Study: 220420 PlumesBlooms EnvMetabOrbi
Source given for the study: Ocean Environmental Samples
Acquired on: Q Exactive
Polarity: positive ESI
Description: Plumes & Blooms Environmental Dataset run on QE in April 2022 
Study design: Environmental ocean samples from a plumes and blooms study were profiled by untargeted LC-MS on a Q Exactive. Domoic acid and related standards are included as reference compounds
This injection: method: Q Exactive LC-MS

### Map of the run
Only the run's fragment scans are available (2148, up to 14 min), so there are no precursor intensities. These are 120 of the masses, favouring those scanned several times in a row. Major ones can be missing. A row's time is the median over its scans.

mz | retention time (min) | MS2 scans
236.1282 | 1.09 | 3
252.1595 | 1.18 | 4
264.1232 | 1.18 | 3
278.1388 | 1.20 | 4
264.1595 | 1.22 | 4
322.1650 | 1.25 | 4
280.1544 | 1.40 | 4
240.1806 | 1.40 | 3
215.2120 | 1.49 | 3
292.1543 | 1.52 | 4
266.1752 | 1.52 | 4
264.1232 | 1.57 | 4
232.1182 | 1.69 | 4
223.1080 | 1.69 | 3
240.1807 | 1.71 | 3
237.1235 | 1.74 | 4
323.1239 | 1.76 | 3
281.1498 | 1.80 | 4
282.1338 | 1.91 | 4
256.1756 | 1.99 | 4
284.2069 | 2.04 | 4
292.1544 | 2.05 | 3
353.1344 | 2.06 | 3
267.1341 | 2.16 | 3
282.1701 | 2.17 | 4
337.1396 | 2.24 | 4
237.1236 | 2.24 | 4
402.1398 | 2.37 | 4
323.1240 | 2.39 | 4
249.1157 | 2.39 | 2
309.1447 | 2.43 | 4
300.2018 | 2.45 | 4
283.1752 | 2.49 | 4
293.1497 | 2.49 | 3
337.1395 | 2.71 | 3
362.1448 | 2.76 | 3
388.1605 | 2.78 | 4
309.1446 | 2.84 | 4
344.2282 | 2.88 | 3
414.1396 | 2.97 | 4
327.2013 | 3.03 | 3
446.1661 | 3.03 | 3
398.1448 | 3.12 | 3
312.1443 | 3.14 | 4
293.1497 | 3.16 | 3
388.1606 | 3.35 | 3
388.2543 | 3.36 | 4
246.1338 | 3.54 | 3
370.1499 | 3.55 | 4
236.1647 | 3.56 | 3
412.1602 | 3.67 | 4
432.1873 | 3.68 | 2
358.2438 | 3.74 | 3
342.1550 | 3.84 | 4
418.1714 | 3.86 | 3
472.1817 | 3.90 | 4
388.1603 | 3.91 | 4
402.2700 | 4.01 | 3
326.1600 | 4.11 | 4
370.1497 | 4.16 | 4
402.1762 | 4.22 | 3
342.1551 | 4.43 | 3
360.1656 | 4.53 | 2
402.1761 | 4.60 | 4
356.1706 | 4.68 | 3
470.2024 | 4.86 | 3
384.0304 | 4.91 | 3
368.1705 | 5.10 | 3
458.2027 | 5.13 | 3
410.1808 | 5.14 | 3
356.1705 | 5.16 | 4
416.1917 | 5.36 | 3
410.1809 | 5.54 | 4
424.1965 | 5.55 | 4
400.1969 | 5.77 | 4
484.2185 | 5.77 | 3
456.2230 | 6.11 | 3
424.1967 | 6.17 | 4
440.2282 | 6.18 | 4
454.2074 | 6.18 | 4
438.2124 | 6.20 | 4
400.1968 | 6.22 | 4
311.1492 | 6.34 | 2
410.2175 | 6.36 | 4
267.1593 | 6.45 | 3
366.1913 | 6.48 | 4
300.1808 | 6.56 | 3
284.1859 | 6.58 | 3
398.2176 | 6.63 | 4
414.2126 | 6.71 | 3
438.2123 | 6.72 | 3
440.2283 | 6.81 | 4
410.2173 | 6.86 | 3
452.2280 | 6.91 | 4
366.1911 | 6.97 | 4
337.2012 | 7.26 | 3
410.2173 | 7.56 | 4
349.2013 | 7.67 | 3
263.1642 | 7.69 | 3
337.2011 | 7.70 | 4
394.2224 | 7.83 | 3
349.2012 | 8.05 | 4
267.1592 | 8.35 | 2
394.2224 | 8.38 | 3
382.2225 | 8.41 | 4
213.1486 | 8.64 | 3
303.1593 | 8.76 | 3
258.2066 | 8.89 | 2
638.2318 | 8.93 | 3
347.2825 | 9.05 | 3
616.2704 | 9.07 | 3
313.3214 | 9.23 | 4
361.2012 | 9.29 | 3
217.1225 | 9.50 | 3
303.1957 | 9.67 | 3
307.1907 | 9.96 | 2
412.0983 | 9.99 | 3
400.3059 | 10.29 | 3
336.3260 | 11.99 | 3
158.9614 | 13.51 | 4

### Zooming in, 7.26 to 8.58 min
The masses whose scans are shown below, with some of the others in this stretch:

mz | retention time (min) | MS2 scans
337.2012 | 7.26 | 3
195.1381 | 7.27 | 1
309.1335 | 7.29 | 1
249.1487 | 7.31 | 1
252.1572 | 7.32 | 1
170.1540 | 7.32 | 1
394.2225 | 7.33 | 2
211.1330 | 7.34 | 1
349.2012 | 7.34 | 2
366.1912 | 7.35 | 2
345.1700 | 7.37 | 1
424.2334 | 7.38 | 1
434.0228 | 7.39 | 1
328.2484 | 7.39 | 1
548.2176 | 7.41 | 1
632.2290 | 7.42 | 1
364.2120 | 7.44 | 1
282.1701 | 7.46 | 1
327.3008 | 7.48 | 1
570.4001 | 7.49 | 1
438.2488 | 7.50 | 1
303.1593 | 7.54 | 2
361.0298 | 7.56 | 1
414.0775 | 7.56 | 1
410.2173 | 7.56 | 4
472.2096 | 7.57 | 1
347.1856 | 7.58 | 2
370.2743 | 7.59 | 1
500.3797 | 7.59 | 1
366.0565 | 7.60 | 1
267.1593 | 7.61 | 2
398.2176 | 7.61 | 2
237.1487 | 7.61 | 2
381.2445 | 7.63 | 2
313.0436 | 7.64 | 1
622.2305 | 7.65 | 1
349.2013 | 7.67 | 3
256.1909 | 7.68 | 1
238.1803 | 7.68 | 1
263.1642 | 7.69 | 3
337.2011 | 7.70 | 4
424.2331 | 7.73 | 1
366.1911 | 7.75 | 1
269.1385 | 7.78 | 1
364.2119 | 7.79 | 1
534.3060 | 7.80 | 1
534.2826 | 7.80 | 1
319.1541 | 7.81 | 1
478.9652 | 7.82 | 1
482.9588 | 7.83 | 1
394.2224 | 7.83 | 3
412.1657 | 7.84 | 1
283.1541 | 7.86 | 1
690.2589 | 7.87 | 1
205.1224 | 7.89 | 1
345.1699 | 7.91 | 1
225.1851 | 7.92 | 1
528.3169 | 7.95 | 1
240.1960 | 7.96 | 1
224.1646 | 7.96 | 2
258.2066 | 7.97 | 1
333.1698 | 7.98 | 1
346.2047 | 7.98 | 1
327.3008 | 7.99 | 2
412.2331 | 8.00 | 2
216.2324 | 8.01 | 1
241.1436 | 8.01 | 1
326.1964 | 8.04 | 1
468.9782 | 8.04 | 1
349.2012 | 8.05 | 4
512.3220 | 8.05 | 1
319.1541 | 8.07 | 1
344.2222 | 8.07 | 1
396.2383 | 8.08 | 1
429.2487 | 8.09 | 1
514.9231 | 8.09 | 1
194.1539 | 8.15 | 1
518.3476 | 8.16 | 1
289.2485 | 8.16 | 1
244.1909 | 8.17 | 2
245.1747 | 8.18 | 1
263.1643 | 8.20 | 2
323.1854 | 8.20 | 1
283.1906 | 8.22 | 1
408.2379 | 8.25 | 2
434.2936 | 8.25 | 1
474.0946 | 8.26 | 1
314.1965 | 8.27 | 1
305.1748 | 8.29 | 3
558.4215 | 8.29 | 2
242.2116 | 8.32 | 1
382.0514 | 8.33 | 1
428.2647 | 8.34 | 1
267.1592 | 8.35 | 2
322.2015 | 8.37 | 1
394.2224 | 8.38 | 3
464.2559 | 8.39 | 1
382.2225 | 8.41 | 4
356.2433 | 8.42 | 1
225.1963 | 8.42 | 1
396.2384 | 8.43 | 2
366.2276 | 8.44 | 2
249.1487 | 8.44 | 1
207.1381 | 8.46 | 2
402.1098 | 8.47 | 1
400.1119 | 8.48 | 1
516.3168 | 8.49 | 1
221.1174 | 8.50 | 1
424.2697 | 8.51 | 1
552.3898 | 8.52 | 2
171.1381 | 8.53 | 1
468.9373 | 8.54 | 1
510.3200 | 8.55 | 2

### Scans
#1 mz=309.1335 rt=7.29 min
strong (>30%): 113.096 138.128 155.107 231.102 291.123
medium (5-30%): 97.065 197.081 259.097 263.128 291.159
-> Likely formula C16H20O6 ([M+H]+, ion C16H21O6+). Estimated probability 0.84.
Peaks:
97.065 C6H9O+
113.096 C7H13O+
155.107 C9H15O2+
197.081 C10H13O4+
231.102 C14H15O3+ loss of C2H6O3
259.097 C15H15O4+
263.128 C15H19O4+ loss of CH2O2
291.123 C16H19O5+ loss of H2O

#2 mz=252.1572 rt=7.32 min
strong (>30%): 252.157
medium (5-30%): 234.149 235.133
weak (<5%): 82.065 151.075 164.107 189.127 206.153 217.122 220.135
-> Composition C12H23NNaO3+; not identified further. Another ion of the same compound would help confirm this.

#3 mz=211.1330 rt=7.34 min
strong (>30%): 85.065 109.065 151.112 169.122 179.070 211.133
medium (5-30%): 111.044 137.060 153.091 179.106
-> Likely formula C12H18O3 ([M+H]+, ion C12H19O3+). Estimated probability 0.88.
Peaks:
85.065 C5H9O+
109.065 C7H9O+
111.044 C6H7O2+
137.060 C8H9O2+ loss of C4H10O
151.112 C10H15O+ loss of C2H4O2
153.091 C9H13O2+ loss of C3H6O
169.122 C10H17O2+ loss of C2H2O
179.106 C11H15O2+ loss of CH4O
211.133 C12H19O3+ (precursor)

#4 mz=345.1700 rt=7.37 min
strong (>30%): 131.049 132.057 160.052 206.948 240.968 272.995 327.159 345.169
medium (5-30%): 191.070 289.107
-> Composition C20H25O5+; not identified further. Estimated probability 1.00.
Peaks:
131.049 C9H7O+
132.057 C9H8O+•
160.052 C10H8O2+•
191.070 C11H11O3+
289.107 C16H17O5+ loss of C4H8
327.159 C20H23O4+ loss of H2O
345.169 C20H25O5+ (precursor)

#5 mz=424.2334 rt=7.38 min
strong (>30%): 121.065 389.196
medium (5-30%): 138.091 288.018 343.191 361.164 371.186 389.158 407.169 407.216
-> Likely formula C22H30O7 ([M+NH4]+, ion C22H34NO7+). Estimated probability 0.82.
Peaks:
121.065 C8H9O+
343.191 C21H27O4+
361.164 C20H25O6+
371.186 C22H27O5+ loss of 2 H2O + NH3
389.196 C22H29O6+ loss of H2O + NH3
Possible structures for C22H30O7 [M+NH4]+ (probability):
0.20 Enanderianin C, C=C1C(=O)C23CC1CCC2C12COC3(O)C(O)C1C(C)(COC(C)=O)CCC2O
0.16 Longikaurin B, C=C1C(=O)C23C(O)C1CCC2C12CCCC(C)(COC(C)=O)C1C(O)C3(O)OC2
0.06 C=C1C(=O)C23CC1CCC2C12CCC(O)C(C)(COC(C)=O)C1C(O)C3(O)OC2
0.03 C=C1C(=O)C23C(OC(C)=O)C1CCC2C12COC3(O)C(O)C1C(C)(C)CCC2O
0.55 none of these

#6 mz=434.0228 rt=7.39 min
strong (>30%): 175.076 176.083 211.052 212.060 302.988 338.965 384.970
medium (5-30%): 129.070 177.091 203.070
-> Low-mass fragments fit 129.070 C10H9+. Tentative formulas, best first: C17H18Cl2NO6S+, score 0.40.

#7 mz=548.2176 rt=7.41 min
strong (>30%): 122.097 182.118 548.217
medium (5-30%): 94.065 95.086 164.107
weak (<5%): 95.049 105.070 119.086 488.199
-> Low-mass fragments fit 164.107 C10H14NO+, 122.097 C8H12N+, 95.086 C7H11+, 94.065 C6H8N+. Tentative formulas, best first: C20H38NO16+, score 0.36.

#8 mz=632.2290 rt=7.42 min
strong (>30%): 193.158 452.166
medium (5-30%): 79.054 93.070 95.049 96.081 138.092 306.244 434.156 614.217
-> Losses from the precursor: C6H12O6 to 452.166. Low-mass fragments fit 138.092 C8H12NO+, 96.081 C6H10N+, 95.049 C6H7O+, 93.070 C7H9+, 79.054 C6H7+.

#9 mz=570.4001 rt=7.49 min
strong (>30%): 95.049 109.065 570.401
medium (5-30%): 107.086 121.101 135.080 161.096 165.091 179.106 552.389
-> Tentative composition C31H56NO8+. Estimated probability 0.76.
Peaks:
95.049 C6H7O+
107.086 C8H11+
109.065 C7H9O+
121.101 C9H13+
135.080 C9H11O+
161.096 C11H13O+
165.091 C10H13O2+
179.106 C11H15O2+
552.389 C31H54NO7+ loss of H2O
570.401 C31H56NO8+ (precursor)

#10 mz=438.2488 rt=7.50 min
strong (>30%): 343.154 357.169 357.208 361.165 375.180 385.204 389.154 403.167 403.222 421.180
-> Likely formula C23H32O7 ([M+NH4]+, ion C23H36NO7+). Estimated probability 0.92.
Peaks:
343.154 C20H23O5+
357.169 C21H25O5+
361.165 C20H25O6+
375.180 C21H27O6+

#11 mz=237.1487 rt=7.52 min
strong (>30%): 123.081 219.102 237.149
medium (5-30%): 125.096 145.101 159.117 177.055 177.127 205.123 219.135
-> Likely formula C14H20O3 ([M+H]+, ion C14H21O3+). Estimated probability 0.90.
Peaks:
123.081 C8H11O+
125.096 C8H13O+
145.101 C11H13+ loss of C3H8O3
159.117 C12H15+ loss of C2H6O3
177.127 C12H17O+ loss of C2H4O2
205.123 C13H17O2+ loss of CH4O
237.149 C14H21O3+ (precursor)

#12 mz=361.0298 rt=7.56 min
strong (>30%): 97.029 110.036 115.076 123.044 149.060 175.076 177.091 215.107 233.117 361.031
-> Low-mass fragments fit 123.044 C7H7O2+, 115.076 C6H11O2+, 97.029 C5H5O2+.

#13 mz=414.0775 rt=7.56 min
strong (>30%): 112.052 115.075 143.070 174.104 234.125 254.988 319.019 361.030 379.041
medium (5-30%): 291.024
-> Losses from the precursor: H2O + NH3 to 379.041. Low-mass fragments fit 143.070 C7H11O3+, 115.075 C6H11O2+. Tentative formulas, best first: C18H21ClNO6S+, score 0.15.

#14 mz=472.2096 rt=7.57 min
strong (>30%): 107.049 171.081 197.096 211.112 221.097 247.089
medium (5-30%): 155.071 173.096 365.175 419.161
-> Tentative composition C23H35ClNO7+. Estimated probability 0.65.
Peaks:
107.049 C7H7O+
155.071 C8H11O3+
171.081 C12H11O+
173.096 C12H13O+
197.096 C14H13O+
211.112 C15H15O+
221.097 C16H13O+
247.089 C15H16ClO+
365.175 C20H28ClNO3+•

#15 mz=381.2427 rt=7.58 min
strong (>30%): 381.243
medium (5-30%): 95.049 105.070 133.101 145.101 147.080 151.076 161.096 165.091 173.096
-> Composition C25H33O3+; not identified further. Estimated probability 0.96.
Peaks:
95.049 C6H7O+
105.070 C8H9+
133.101 C10H13+
145.101 C11H13+
147.080 C10H11O+
151.076 C9H11O2+
161.096 C11H13O+
165.091 C10H13O2+
173.096 C12H13O+
381.243 C25H33O3+ (precursor)

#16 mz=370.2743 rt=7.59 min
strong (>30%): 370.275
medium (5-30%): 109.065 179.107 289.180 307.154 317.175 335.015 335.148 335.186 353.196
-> Low-mass fragments fit 109.065 C7H9O+.

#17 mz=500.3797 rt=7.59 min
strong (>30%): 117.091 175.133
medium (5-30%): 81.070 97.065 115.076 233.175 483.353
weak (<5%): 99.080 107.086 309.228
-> Likely PPG (8), CC(O)COC(C)COC(C)COC(C)COC(C)COC(C)COC(C)COC(C)CO (C24H50O9, [M+NH4]+). Estimated probability 0.74. Class: Organooxygen compounds.
Peaks:
81.070 C6H9+
97.065 C6H9O+
99.080 C6H11O+
107.086 C8H11+
115.076 C6H11O2+
117.091 C6H13O2+
175.133 C9H19O3+
233.175 C12H25O4+
309.228 C15H33O6+
483.353 C24H51O9+ loss of NH3
Possible structures for C24H50O9 [M+NH4]+ (probability):
0.74 PPG (8), CC(O)COC(C)COC(C)COC(C)COC(C)COC(C)COC(C)COC(C)CO
0.05 OCCCOCCCOCCCOCCCOCCCOCCCOCCCOCCCO
0.04 CC(O)COC(C)COC(C)COC(C)COCC(C)OCC(C)OCC(C)OCC(C)O
0.17 none of these

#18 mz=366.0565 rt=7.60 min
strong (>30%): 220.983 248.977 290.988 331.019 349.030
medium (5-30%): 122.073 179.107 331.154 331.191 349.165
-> Losses from the precursor: NH3 to 349.030, H2O + NH3 to 331.019. Tentative formulas, best first: C17H17ClNO4S+, score 0.42; C10H18NNaO10P+, score 0.31.

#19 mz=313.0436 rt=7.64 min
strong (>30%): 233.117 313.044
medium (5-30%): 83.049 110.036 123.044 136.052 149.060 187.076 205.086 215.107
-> Low-mass fragments fit 123.044 C7H7O2+, 83.049 C5H7O+. Tentative formulas, best first: C14H18BrO3+, score 0.28.

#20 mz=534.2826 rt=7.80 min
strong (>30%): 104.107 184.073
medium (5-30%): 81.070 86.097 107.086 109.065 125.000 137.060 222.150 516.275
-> Best formula C25H44NO9P as [M+H]+; not identified further.
Peaks:
81.070 C6H9+
86.097 C5H12N+
104.107 C5H14NO+
107.086 C8H11+
109.065 C7H9O+
125.000 C2H6O4P+
137.060 C8H9O2+
184.073 C5H15NO4P+
222.150 C13H20NO2+

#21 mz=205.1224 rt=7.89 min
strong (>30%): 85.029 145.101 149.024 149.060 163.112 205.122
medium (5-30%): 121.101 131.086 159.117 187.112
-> Composition C13H17O2+; not identified further. Estimated probability 1.00.
Peaks:
85.029 C4H5O2+
121.101 C9H13+ loss of C4H4O2
131.086 C10H11+ loss of C3H6O2
145.101 C11H13+ loss of C2H4O2
149.060 C9H9O2+ loss of C4H8
159.117 C12H15+ loss of CH2O2
163.112 C11H15O+ loss of C2H2O
187.112 C13H15O+ loss of H2O
205.122 C13H17O2+ (precursor)

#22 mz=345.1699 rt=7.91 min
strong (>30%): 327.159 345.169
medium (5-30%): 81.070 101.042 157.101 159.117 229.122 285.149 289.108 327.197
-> Composition C20H25O5+; not identified further. Estimated probability 0.99.
Peaks:
81.070 C6H9+
157.101 C12H13+
159.117 C12H15+
229.122 C15H17O2+
285.149 C18H21O3+ loss of C2H4O2
289.108 C16H17O5+ loss of C4H8
327.159 C20H23O4+ loss of H2O
345.169 C20H25O5+ (precursor)

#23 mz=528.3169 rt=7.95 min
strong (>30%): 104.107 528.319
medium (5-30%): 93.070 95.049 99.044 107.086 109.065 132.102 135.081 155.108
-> Tentative composition C27H46NO9+. Estimated probability 0.57.
Peaks:
93.070 C7H9+
95.049 C6H7O+
99.044 C5H7O2+
104.107 C5H14NO+
107.086 C8H11+
109.065 C7H9O+
132.102 C6H14NO2+
135.081 C9H11O+
155.108 C9H15O2+
528.319 C27H46NO9+ (precursor)

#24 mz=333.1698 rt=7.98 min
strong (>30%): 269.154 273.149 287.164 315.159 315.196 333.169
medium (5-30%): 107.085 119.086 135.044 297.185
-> Composition C19H25O5+; not identified further. Estimated probability 0.99.
Peaks:
107.085 C8H11+
119.086 C9H11+
135.044 C8H7O2+
269.154 C18H21O2+ loss of CH2O2 + H2O
273.149 C17H21O3+ loss of C2H4O2
287.164 C18H23O3+ loss of CH2O2
315.159 C19H23O4+ loss of H2O
333.169 C19H25O5+ (precursor)

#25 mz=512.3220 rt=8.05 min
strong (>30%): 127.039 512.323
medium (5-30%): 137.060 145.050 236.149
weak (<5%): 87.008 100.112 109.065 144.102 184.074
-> Composition C27H46NO8+; not identified further. Estimated probability 0.99.
Peaks:
87.008 C3H3O3+
100.112 C6H14N+
109.065 C7H9O+
127.039 C6H7O3+
137.060 C8H9O2+
144.102 C7H14NO2+
145.050 C6H9O4+
236.149 C10H22NO5+
512.323 C27H46NO8+ (precursor)

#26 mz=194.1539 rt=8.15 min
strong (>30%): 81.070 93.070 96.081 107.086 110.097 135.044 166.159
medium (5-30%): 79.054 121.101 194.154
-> Composition C12H20NO+; not identified further. Estimated probability 1.00.
Peaks:
79.054 C6H7+
81.070 C6H9+
93.070 C7H9+
96.081 C6H10N+ loss of C6H10O
107.086 C8H11+ loss of C4H9NO
110.097 C7H12N+ loss of C5H8O
121.101 C9H13+ loss of C3H7NO
166.159 C11H20N+ loss of CO
194.154 C12H20NO+ (precursor)

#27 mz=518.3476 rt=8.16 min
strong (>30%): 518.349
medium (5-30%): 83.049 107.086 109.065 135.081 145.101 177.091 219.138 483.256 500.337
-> Composition C30H48NO6+; not identified further. Estimated probability 0.93.
Peaks:
83.049 C5H7O+
107.086 C8H11+
109.065 C7H9O+
135.081 C9H11O+
145.101 C11H13+
177.091 C11H13O2+
219.138 C14H19O2+
500.337 C30H46NO5+ loss of H2O
518.349 C30H48NO6+ (precursor)

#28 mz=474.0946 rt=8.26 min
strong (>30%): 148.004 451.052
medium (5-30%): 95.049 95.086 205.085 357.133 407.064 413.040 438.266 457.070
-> Low-mass fragments fit 95.086 C7H11+, 95.049 C6H7O+.

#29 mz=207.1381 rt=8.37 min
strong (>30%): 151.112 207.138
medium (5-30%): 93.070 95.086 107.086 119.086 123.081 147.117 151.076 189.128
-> Composition C13H19O2+; not identified further. Estimated probability 1.00.
Peaks:
93.070 C7H9+
95.086 C7H11+
107.086 C8H11+
119.086 C9H11+ loss of C4H8O2
123.081 C8H11O+ loss of C5H8O
147.117 C11H15+ loss of C2H4O2
151.076 C9H11O2+ loss of C4H8
151.112 C10H15O+ loss of C3H4O
189.128 C13H17O+ loss of H2O
207.138 C13H19O2+ (precursor)

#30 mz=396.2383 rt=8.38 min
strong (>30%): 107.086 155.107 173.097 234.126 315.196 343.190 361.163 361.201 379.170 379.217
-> Likely formula C21H30O6 ([M+NH4]+, ion C21H34NO6+). Estimated probability 0.97.
Peaks:
107.086 C8H11+
155.107 C9H15O2+
173.097 C12H13O+
234.126 C14H18O3+•
315.196 C20H27O3+
343.190 C21H27O4+ loss of 2 H2O + NH3
361.201 C21H29O5+ loss of H2O + NH3

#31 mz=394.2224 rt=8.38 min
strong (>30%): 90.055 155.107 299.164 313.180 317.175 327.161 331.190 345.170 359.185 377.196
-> Composition C21H32NO6+; not identified further. Estimated probability 1.00.
Peaks:
155.107 C9H15O2+
299.164 C19H23O3+
313.180 C20H25O3+
317.175 C19H25O4+ loss of C2H7NO2
331.190 C20H27O4+ loss of CH5NO2
345.170 C20H25O5+
359.185 C21H27O5+ loss of H2O + NH3
377.196 C21H29O6+ loss of NH3

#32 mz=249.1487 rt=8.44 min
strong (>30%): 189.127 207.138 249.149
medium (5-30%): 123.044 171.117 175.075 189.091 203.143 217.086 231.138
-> Composition C15H21O3+; not identified further. Estimated probability 1.00.
Peaks:
123.044 C7H7O2+
171.117 C13H15+ loss of C2H6O3
175.075 C11H11O2+ loss of C4H10O
189.091 C12H13O2+ loss of C3H8O
189.127 C13H17O+ loss of C2H4O2
203.143 C14H19O+ loss of CH2O2
207.138 C13H19O2+ loss of C2H2O
231.138 C15H19O2+ loss of H2O
249.149 C15H21O3+ (precursor)

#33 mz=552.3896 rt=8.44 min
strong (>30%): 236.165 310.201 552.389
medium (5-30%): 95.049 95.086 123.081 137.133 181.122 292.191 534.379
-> Composition C31H54NO7+; not identified further. Estimated probability 0.98.
Peaks:
95.049 C6H7O+
95.086 C7H11+
123.081 C8H11O+
137.133 C10H17+
181.122 C11H17O2+
236.165 C14H22NO2+
292.191 C17H26NO3+
310.201 C17H28NO4+
534.379 C31H52NO6+ loss of H2O
552.389 C31H54NO7+ (precursor)

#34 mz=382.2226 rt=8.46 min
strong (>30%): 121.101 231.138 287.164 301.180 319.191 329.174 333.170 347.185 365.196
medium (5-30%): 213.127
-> Likely formula C20H28O6 ([M+NH4]+, ion C20H32NO6+). Estimated probability 0.99.
Peaks:
121.101 C9H13+
231.138 C15H19O2+
287.164 C18H23O3+
301.180 C19H25O3+
319.191 C19H27O4+ loss of CH5NO2
329.174 C20H25O4+ loss of 2 H2O + NH3
333.170 C19H25O5+
347.185 C20H27O5+ loss of H2O + NH3
365.196 C20H29O6+ loss of NH3
Possible structures for C20H28O6 [M+NH4]+ (probability):
0.06 Penioxalicin, C=C1CC2OC(=O)C(C)C2C(C)(CC(=O)O)C1CCC(C)=C(C)C(=O)O
0.06 COC(=O)C1(C)CCCC2(C)C(CCC3=CC(=O)OC3)OC(=O)CCC12
0.88 none of these

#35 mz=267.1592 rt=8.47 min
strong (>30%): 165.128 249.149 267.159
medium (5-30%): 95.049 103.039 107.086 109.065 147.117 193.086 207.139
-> Composition C15H23O4+; not identified further. Estimated probability 1.00.
Peaks:
95.049 C6H7O+
103.039 C4H7O3+
107.086 C8H11+
109.065 C7H9O+
147.117 C11H15+
165.128 C11H17O+
193.086 C11H13O3+ loss of C4H10O
249.149 C15H21O3+ loss of H2O
267.159 C15H23O4+ (precursor)

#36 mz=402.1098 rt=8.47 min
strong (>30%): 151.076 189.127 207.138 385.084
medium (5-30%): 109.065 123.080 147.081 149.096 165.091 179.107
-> Losses from the precursor: NH3 to 385.084. Low-mass fragments fit 165.091 C10H13O2+, 151.076 C9H11O2+, 149.096 C10H13O+, 123.080 C8H11O+, 109.065 C7H9O+. Tentative formulas, best first: C17H21N3NaO5S+, score 0.44; C18H29BrNO2S+, score 0.09.

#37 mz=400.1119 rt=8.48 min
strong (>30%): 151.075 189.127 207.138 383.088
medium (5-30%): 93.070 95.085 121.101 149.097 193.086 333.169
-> Tentative composition C18H27BrNO4+. Estimated probability 0.54.
Peaks:
93.070 C7H9+
95.085 C7H11+
121.101 C9H13+
149.097 C10H13O+
151.075 C9H11O2+
189.127 C13H17O+
193.086 C11H13O3+
207.138 C13H19O2+

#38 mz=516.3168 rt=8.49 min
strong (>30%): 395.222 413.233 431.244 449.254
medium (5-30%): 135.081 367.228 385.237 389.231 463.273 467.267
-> Likely formula C26H42O9 ([M+NH4]+, ion C26H46NO9+). Estimated probability 0.98.
Peaks:
135.081 C9H11O+
385.237 C24H33O4+
413.233 C25H33O5+
431.244 C25H35O6+
449.254 C25H37O7+

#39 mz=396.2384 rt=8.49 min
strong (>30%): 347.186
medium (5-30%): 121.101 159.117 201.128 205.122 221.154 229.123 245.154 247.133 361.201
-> Likely formula C21H30O6 ([M+NH4]+, ion C21H34NO6+). Estimated probability 0.99.
Peaks:
121.101 C9H13+
159.117 C12H15+
201.128 C14H17O+
205.122 C13H17O2+
221.154 C14H21O2+
245.154 C16H21O2+
247.133 C15H19O3+
347.186 C20H27O5+
361.201 C21H29O5+ loss of H2O + NH3

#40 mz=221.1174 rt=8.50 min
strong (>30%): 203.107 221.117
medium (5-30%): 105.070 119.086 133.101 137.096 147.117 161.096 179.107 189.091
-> Composition C13H17O3+; not identified further. Estimated probability 1.00.
Peaks:
105.070 C8H9+
119.086 C9H11+
133.101 C10H13+ loss of C3H4O3
137.096 C9H13O+ loss of C4H4O2
147.117 C11H15+ loss of C2H2O3
161.096 C11H13O+ loss of C2H4O2
179.107 C11H15O2+ loss of C2H2O
189.091 C12H13O2+ loss of CH4O
203.107 C13H15O2+ loss of H2O
221.117 C13H17O3+ (precursor)
Possible structures for C13H16O3 [M+H]+ (probability):
0.13 CC(=O)C=CC12OC1(C)C=CC(=O)C2(C)C
0.87 none of these

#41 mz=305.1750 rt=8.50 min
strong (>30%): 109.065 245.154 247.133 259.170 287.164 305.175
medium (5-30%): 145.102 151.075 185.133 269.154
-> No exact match. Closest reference: parthenolide, C=C1C(=O)OC2C1CCC(C)=CCCC1(C)OC21 ([M+H]+ 249.1485), shifted by +56.0262 (+C3H4O). 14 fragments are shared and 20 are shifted. Ion C18H25O4+, neutral C18H24O4. The link is tentative.
Peaks:
109.065 C7H9O+
145.102 C11H13+
151.075 C9H11O2+
185.133 C14H17+
245.154 C16H21O2+ loss of C2H4O2
247.133 C15H19O3+ loss of C3H6O
259.170 C17H23O2+ loss of CH2O2
269.154 C18H21O2+ loss of 2 H2O
287.164 C18H23O3+ loss of H2O
305.175 C18H25O4+ (precursor)

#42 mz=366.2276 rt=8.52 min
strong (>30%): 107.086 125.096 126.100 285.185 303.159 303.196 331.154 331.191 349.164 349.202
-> Likely formula C20H28O5 ([M+NH4]+, ion C20H32NO5+). Estimated probability 0.96.
Peaks:
107.086 C8H11+
125.096 C8H13O+
285.185 C19H25O2+
303.159 C18H23O4+
303.196 C19H27O3+ loss of CH5NO2
331.191 C20H27O4+ loss of H2O + NH3
349.202 C20H29O5+ loss of NH3

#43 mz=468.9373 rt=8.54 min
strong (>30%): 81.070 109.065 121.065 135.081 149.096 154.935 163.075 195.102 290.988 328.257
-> Low-mass fragments fit 149.096 C10H13O+, 135.081 C9H11O+, 121.065 C8H9O+, 109.065 C7H9O+, 81.070 C6H9+.

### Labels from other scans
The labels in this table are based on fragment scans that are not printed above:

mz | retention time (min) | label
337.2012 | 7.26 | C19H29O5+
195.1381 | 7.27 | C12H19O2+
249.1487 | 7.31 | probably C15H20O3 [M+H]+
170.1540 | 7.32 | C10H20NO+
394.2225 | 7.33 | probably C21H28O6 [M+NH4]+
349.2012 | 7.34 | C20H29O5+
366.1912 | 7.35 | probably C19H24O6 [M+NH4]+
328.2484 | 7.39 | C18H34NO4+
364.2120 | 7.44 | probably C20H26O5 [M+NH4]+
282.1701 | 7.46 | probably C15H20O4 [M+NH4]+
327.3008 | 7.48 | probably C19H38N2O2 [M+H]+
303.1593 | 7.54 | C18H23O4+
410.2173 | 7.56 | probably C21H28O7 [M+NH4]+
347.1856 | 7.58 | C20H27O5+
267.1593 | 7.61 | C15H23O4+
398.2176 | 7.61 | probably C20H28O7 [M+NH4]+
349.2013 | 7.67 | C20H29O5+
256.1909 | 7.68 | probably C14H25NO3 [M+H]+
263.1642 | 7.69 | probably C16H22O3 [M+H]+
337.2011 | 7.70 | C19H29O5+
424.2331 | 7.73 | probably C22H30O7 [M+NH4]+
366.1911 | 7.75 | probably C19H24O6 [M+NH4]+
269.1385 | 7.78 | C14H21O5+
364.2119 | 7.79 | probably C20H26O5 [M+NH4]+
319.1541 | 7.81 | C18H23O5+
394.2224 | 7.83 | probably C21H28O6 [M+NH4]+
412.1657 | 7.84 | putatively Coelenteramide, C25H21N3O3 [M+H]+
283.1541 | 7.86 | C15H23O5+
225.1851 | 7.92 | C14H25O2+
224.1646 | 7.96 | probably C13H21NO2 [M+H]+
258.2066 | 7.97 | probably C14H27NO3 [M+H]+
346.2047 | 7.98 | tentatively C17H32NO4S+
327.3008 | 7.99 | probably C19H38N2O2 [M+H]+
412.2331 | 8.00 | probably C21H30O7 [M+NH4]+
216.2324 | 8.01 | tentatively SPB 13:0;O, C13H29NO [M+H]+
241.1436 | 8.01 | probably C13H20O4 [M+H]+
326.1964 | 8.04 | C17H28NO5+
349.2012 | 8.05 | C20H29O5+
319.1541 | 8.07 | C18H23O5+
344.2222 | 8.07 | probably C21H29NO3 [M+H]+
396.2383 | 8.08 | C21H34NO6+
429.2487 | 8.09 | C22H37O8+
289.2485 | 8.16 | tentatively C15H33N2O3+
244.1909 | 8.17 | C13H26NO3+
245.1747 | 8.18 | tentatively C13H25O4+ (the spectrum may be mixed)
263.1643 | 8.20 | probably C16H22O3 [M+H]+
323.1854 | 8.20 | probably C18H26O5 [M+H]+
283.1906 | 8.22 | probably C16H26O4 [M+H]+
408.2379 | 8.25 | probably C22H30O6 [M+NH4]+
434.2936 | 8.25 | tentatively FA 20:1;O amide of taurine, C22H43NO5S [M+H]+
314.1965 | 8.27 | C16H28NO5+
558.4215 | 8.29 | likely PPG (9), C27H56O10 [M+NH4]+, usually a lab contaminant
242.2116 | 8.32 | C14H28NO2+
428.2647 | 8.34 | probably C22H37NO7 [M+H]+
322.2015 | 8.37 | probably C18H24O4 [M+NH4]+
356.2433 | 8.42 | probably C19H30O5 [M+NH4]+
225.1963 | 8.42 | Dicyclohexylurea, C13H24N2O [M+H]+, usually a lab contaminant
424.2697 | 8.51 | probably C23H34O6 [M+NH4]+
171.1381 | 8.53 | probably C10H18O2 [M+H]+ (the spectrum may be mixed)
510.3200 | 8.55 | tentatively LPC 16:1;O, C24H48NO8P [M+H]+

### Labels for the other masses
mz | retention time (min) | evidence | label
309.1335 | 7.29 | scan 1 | probably C16H20O6 [M+H]+
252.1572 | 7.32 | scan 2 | probably C12H23NNaO3+
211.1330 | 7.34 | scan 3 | probably C12H18O3 [M+H]+
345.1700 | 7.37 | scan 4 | C20H25O5+
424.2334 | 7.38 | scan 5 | probably C22H30O7 [M+NH4]+
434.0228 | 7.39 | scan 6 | unknown
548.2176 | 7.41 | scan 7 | unknown
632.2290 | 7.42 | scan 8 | unknown
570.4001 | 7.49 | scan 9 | tentatively C31H56NO8+
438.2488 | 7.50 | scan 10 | probably C23H32O7 [M+NH4]+
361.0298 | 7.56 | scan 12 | unknown
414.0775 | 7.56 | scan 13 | unknown
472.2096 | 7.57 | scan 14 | tentatively C23H35ClNO7+
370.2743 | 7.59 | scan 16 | unknown
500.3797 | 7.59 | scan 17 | likely PPG (8), C24H50O9 [M+NH4]+, usually a lab contaminant
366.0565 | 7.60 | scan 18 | unknown
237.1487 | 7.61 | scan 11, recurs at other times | probably C14H20O3 [M+H]+ (perhaps background, or a peak's tail)
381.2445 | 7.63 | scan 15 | C25H33O3+
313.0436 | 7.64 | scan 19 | unknown
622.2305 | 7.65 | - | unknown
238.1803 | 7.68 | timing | probably [M+H-H2O]+ of the molecule that gives 256.1909 (C14H25NO3)
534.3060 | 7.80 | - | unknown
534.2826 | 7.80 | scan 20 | probably C25H44NO9P [M+H]+
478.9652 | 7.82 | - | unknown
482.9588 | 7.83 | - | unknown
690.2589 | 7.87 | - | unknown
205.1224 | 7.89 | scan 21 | C13H17O2+
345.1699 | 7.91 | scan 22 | C20H25O5+
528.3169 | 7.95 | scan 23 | tentatively C27H46NO9+
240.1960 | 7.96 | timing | probably [M+H-H2O]+ of the molecule that gives 258.2066 (C14H27NO3)
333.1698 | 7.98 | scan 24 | C19H25O5+
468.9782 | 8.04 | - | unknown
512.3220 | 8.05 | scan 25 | C27H46NO8+
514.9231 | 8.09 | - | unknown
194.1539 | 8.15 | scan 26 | C12H20NO+
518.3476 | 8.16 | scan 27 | C30H48NO6+
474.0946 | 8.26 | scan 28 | unknown
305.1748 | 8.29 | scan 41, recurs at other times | probably C18H24O4 [M+H]+ (perhaps background, or a peak's tail)
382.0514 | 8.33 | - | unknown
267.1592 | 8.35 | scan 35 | C15H23O4+
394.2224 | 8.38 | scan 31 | C21H32NO6+
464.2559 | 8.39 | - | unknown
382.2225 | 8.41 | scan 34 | probably C20H28O6 [M+NH4]+
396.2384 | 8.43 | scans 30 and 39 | probably C21H30O6 [M+NH4]+
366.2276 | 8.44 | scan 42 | probably C20H28O5 [M+NH4]+
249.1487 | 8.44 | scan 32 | C15H21O3+
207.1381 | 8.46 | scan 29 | C13H19O2+
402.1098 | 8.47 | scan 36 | unknown
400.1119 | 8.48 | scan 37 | tentatively C18H27BrNO4+
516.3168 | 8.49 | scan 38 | probably C26H42O9 [M+NH4]+
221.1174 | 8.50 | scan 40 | C13H17O3+
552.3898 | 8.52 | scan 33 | C31H54NO7+
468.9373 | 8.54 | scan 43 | unknown

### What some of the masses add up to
- At 7.68 min, 2 masses probably come from one molecule, C14H25NO3: 256.1909 [M+H]+ and 238.1803 [M+H-H2O]+.
- At 7.97 min, 2 masses probably come from one molecule, C14H27NO3: 258.2066 [M+H]+ and 240.1960 [M+H-H2O]+.